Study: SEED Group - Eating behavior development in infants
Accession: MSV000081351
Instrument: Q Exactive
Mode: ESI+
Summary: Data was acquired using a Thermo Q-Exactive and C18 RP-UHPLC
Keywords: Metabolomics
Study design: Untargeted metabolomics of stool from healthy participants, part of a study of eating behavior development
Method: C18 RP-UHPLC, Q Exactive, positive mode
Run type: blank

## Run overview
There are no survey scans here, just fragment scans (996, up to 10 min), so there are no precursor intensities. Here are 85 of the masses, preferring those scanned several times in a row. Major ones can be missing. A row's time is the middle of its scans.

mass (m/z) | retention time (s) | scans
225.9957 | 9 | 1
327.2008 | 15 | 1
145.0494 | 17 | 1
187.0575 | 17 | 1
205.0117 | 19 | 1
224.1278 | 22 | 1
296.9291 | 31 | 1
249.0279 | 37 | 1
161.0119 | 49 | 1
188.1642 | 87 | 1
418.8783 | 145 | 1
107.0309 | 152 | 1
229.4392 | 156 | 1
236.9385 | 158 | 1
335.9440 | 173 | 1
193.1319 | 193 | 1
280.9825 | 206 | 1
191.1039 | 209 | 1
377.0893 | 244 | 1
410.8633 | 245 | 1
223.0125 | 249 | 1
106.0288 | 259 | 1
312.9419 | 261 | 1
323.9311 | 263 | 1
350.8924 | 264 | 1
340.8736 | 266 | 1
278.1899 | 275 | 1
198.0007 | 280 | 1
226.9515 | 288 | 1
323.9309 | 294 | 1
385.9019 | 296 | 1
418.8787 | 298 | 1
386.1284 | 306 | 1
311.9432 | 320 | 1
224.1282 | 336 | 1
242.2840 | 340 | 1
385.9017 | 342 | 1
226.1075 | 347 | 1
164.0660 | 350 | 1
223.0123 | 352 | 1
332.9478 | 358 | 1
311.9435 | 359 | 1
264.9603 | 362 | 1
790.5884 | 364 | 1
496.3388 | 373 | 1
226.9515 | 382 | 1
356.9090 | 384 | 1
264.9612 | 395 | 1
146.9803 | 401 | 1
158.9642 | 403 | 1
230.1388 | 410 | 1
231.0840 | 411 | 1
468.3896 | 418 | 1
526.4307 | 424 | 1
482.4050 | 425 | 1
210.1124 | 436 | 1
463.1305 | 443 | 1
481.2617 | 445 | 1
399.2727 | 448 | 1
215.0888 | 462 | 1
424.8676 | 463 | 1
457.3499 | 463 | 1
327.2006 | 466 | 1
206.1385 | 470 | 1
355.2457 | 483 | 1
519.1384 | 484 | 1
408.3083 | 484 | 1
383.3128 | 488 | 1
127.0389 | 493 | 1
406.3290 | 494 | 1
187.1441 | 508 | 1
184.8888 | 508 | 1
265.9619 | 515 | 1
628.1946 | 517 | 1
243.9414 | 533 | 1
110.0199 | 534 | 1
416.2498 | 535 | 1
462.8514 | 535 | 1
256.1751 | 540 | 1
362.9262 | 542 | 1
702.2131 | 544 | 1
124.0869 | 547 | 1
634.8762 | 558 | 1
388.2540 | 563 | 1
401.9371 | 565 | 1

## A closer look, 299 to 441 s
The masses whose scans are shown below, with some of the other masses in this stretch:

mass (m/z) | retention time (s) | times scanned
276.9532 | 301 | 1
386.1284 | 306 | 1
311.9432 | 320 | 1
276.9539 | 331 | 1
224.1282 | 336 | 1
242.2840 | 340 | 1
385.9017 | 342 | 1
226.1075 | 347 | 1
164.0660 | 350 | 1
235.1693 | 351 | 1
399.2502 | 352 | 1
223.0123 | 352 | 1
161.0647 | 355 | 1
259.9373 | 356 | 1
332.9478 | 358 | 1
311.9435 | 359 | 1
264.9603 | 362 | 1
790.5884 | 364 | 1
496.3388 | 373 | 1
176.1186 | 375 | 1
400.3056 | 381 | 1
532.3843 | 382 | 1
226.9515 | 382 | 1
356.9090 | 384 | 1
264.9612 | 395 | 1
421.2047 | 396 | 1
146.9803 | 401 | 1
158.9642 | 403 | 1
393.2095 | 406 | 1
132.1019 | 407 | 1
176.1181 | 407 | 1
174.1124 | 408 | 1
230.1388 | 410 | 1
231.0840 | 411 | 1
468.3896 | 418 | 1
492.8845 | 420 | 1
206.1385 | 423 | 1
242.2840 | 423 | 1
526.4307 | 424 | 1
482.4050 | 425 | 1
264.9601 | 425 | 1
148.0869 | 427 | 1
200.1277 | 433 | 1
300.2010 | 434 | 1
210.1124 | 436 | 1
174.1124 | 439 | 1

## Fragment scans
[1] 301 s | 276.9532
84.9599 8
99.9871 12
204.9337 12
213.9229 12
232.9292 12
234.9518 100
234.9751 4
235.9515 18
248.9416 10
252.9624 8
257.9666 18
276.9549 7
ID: Likely inorganic or metal-containing ion.

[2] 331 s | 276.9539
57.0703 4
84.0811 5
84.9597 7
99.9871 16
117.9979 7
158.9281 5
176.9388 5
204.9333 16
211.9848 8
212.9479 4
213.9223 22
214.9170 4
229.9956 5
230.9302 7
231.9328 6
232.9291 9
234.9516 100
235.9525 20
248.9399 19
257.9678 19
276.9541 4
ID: Likely inorganic or metal-containing ion.

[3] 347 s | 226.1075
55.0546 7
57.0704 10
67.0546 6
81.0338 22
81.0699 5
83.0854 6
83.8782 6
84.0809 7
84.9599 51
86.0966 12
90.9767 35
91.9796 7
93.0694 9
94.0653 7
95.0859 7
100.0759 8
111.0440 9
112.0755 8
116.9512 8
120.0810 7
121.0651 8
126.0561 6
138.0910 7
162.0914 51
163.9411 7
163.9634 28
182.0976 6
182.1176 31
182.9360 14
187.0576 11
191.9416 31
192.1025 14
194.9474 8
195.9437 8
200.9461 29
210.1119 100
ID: Best ion formula, uncertain: C11H16NO4+.

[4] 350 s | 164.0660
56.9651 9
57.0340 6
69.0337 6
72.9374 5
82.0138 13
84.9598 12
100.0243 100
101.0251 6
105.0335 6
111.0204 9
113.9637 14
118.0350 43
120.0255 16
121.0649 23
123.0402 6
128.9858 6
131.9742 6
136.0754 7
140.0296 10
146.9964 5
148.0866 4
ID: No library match. Formula: undetermined.

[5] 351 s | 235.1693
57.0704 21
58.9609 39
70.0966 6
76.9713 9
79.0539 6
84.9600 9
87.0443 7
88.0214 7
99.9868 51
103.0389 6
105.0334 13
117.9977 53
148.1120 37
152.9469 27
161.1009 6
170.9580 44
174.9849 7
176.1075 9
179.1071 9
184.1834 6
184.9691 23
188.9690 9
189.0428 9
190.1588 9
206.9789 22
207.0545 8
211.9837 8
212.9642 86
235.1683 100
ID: Best ion formula, uncertain: C15H23O2+. Possibly formed in the source. Some main peaks are unassigned, so the spectrum may be mixed.

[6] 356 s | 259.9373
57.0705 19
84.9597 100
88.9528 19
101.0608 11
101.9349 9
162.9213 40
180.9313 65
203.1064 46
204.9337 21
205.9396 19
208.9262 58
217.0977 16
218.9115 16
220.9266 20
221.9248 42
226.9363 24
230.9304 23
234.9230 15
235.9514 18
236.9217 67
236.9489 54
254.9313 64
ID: Likely inorganic or metal-containing ion.

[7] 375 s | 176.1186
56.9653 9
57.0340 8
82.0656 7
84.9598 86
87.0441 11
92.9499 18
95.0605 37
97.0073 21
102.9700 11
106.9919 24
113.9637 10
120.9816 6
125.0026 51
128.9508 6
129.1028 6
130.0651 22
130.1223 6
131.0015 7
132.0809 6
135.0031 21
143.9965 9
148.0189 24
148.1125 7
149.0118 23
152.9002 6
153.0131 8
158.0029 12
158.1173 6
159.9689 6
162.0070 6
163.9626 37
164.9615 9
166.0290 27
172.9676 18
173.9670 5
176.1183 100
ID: Best ion formula, uncertain: C10H14N3+. Some main peaks are unassigned, so the spectrum may be mixed.

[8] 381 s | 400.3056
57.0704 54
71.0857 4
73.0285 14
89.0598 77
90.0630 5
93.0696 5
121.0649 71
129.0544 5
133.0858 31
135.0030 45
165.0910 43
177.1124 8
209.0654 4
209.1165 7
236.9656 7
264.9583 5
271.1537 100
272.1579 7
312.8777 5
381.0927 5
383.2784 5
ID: [M+NH4]+ of C22H38O5, probably Triton X-45(n=4), CC(C)(C)CC(C)(C)c1ccc(OCCOCCOCCOCCO)cc1. Class: Benzene and substituted derivatives.
Peak assignments:
57.0704: C4H9+ from *C(C)(C)C
71.0857: C5H11+ from *CC(C)(C)C
73.0285: C3H5O2+
93.0696: C7H9+
121.0649: C8H9O+
129.0544: C6H9O3+
165.0910: C10H13O2+
209.1165: C12H17O3+
271.1537: C14H23O5+ from *c1ccc(OCCOCCOCCOCCO)cc1
383.2784: C22H39O5+
Ranked candidates for C22H38O5 [M+NH4]+:
77% Triton X-45(n=4), CC(C)(C)CC(C)(C)c1ccc(OCCOCCOCCOCCO)cc1
23% other

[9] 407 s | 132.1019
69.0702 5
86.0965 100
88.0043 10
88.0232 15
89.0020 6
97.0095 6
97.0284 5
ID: C6H14NO2+; most likely C6H13NO2 as [M+H]+. No structure assigned. Class: Carboxylic acids and derivatives.
Peak assignments:
69.0702: C5H9+
86.0965: C5H12N+
Ranked candidates for C6H13NO2 [M+H]+:
50% Leucine, CC(C)CC(N)C(=O)O
8% Isoleucine, CCC(C)C(N)C(=O)O
3% Norleucine, CCCCC(N)C(=O)O
39% other

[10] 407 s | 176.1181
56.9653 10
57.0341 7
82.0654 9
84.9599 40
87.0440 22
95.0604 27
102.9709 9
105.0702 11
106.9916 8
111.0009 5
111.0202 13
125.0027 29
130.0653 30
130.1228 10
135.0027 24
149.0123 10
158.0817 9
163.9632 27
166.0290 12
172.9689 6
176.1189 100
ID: Best ion formula, uncertain: C10H14N3+.

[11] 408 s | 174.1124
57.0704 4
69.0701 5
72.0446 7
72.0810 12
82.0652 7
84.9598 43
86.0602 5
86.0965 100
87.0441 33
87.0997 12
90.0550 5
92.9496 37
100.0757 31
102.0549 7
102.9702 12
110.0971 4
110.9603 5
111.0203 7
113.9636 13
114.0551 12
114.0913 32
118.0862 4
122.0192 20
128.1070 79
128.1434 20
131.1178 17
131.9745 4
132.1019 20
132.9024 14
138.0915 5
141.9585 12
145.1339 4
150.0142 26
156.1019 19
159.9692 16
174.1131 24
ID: C8H16NO3+; most likely C8H15NO3 as [M+H]+. No structure assigned.
Peak assignments:
57.0704: C4H9+
69.0701: C5H9+
72.0446: C3H6NO+
72.0810: C4H10N+
82.0652: C5H8N+
86.0602: C4H8NO+
86.0965: C5H12N+
87.0441: C4H7O2+
90.0550: C3H8NO2+
100.0757: C5H10NO+
102.0549: C4H8NO2+
110.0971: C7H12N+
114.0551: C5H8NO2+
114.0913: C6H12NO+
118.0862: C5H12NO2+
128.1070: C7H14NO+
132.1019: C6H14NO2+
138.0915: C8H12NO+
156.1019: C8H14NO2+
174.1131: precursor
Ranked candidates for C8H15NO3 [M+H]+:
21% N-acetyl-l-leucine, CC(=O)NC(CC(C)C)C(=O)O
4% N-Acetyl-allo-isoleucine, CCC(C)C(NC(C)=O)C(=O)O
75% other

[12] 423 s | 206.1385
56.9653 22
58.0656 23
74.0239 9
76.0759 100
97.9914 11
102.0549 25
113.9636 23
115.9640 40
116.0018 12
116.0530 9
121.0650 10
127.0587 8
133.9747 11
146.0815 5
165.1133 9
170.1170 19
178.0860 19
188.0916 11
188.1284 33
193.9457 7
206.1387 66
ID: Likely Dexpanthenol, CC(C)(CO)C(O)C(=O)NCCCO or a close isomer (C9H19NO4, [M+H]+). Class: Fatty Acyls.
Peak assignments:
58.0656: C3H8N+
74.0239: C2H4NO2+
76.0759: C3H10NO+
102.0549: C4H8NO2+
121.0650: C8H9O+
146.0815: C6H12NO3+
170.1170: C9H16NO2+
188.1284: C9H18NO3+
206.1387: precursor
Ranked candidates for C9H19NO4 [M+H]+:
49% Dexpanthenol, CC(C)(CO)C(O)C(=O)NCCCO
3% 2,4-dihydroxy-N-(3-hydroxypropyl)-2,3-dimethylbutanamide, CC(CO)C(C)(O)C(=O)NCCCO
48% other

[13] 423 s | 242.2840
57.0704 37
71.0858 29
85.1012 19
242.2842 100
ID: Ion formula C16H36N+; adduct and structure open. Class: Organonitrogen compounds.
Peak assignments:
57.0704: C4H9+
71.0858: C5H11+
85.1012: C6H13+
242.2842: precursor

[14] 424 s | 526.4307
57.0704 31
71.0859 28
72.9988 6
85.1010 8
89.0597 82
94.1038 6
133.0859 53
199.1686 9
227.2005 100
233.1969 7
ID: C27H60NO8+; most likely C27H56O8 as [M+NH4]+. No structure assigned. Class: Organooxygen compounds.
Peak assignments:
57.0704: C4H9+
71.0859: C5H11+
85.1010: C6H13+
199.1686: C12H23O2+
227.2005: C14H27O2+
Ranked candidates for C27H56O8 [M+NH4]+:
45% CCCCCCCCCCCCCOCCOCCOCCOCCOCCOCCOCCO
8% CC(C)CCCCCCCCCCOCCOCCOCCOCCOCCOCCOCCO
4% CCCCCCCCCCCOCCOCCOCCOCCOCCOCCOCCOCC (in silico)
3% CCCCCCCCCCCCOCC(C)OCCOCCOCCOCCOCCOCCO
40% other

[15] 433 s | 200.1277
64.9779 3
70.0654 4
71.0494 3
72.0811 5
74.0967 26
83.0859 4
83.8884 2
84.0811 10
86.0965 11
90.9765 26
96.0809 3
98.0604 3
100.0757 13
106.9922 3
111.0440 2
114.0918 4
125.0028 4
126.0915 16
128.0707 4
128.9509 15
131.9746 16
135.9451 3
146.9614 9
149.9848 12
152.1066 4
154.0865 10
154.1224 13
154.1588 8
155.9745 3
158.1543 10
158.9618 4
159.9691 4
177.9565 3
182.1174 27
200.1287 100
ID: Ion formula C10H18NO3+; adduct and structure open.
Peak assignments:
70.0654: C4H8N+
71.0494: C4H7O+
72.0811: C4H10N+
74.0967: C4H12N+
83.0859: C6H11+
84.0811: C5H10N+
86.0965: C5H12N+
96.0809: C6H10N+
98.0604: C5H8NO+
100.0757: C5H10NO+
111.0440: C6H7O2+
114.0918: C6H12NO+
126.0915: C7H12NO+
128.0707: C6H10NO2+
152.1066: C9H14NO+
154.0865: C8H12NO2+
154.1224: C9H16NO+
182.1174: C10H16NO2+
200.1287: precursor

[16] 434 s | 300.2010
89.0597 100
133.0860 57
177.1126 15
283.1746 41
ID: [M+NH4]+ of C12H26O7: Hexaethylene glycol, OCCOCCOCCOCCOCCOCCO. Class: Organooxygen compounds.
Peak assignments:
89.0597: C4H9O2+ from *CCOCCO
133.0860: C6H13O3+ from *CCOCCOCCO
283.1746: C12H27O7+
Ranked candidates for C12H26O7 [M+NH4]+:
94% Hexaethylene glycol, OCCOCCOCCOCCOCCOCCO
6% other

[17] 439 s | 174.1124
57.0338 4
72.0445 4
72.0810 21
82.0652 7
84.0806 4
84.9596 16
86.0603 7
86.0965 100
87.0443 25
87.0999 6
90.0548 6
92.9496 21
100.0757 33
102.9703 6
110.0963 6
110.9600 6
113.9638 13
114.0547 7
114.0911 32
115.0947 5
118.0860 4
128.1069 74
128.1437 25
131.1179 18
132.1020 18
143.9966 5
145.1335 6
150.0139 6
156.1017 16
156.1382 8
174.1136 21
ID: C8H16NO3+; most likely C8H15NO3 as [M+H]+. No structure assigned.
Peak assignments:
57.0338: C3H5O+
72.0445: C3H6NO+
72.0810: C4H10N+
82.0652: C5H8N+
84.0806: C5H10N+
86.0603: C4H8NO+
86.0965: C5H12N+
87.0443: C4H7O2+
90.0548: C3H8NO2+
100.0757: C5H10NO+
110.0963: C7H12N+
114.0547: C5H8NO2+
114.0911: C6H12NO+
118.0860: C5H12NO2+
128.1069: C7H14NO+
132.1020: C6H14NO2+
156.1017: C8H14NO2+
174.1136: precursor
Ranked candidates for C8H15NO3 [M+H]+:
20% N-acetyl-l-leucine, CC(=O)NC(CC(C)C)C(=O)O
4% N-Acetyl-allo-isoleucine, CCC(C)C(NC(C)=O)C(=O)O
76% other

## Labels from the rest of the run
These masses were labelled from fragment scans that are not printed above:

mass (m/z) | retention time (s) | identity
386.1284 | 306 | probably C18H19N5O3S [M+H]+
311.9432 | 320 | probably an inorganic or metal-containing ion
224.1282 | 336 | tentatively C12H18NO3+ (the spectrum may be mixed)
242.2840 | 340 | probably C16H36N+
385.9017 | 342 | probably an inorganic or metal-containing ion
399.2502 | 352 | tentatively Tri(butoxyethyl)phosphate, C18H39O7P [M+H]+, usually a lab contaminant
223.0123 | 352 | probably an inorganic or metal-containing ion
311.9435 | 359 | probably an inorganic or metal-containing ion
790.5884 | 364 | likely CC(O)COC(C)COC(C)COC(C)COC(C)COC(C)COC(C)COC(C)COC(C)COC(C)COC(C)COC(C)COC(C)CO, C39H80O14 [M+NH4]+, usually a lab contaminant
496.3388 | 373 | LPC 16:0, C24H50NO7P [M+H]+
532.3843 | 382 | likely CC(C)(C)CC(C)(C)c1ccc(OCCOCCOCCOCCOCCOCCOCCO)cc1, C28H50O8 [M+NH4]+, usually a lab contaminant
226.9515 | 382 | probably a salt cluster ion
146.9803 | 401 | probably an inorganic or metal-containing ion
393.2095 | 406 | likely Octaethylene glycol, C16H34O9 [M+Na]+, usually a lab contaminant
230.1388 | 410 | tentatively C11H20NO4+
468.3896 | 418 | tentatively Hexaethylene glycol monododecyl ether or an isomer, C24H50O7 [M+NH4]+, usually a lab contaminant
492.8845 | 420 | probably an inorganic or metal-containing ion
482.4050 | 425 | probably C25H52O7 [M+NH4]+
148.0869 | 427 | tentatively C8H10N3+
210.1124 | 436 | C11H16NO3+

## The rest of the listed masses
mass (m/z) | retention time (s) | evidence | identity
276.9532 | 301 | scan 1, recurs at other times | probably an inorganic or metal-containing ion (perhaps background, or a peak's tail)
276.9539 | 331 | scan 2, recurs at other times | probably an inorganic or metal-containing ion (perhaps background, or a peak's tail)
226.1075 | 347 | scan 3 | tentatively C11H16NO4+
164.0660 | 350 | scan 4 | unassigned
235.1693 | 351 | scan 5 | tentatively C15H23O2+ (the spectrum may be mixed)
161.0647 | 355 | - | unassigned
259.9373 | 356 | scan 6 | probably an inorganic or metal-containing ion
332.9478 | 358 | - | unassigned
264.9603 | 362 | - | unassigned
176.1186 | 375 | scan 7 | tentatively C10H14N3+ (the spectrum may be mixed)
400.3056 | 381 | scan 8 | likely Triton X-45(n=4), C22H38O5 [M+NH4]+, usually a lab contaminant
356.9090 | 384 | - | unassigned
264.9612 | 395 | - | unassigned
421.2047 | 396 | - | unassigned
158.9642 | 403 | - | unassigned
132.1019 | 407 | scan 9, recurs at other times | probably C6H13NO2 [M+H]+ (perhaps background, or a peak's tail)
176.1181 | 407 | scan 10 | tentatively C10H14N3+
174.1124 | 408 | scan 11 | probably C8H15NO3 [M+H]+
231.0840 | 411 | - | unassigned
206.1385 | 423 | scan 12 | likely Dexpanthenol or an isomer, C9H19NO4 [M+H]+
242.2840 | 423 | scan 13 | C16H36N+
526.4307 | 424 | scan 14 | probably C27H56O8 [M+NH4]+
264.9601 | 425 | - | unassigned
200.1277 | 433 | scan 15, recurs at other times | C10H18NO3+ (perhaps background, or a peak's tail)
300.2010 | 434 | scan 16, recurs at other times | Hexaethylene glycol, C12H26O7 [M+NH4]+, usually a lab contaminant (perhaps background, or a peak's tail)
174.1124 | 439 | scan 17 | probably C8H15NO3 [M+H]+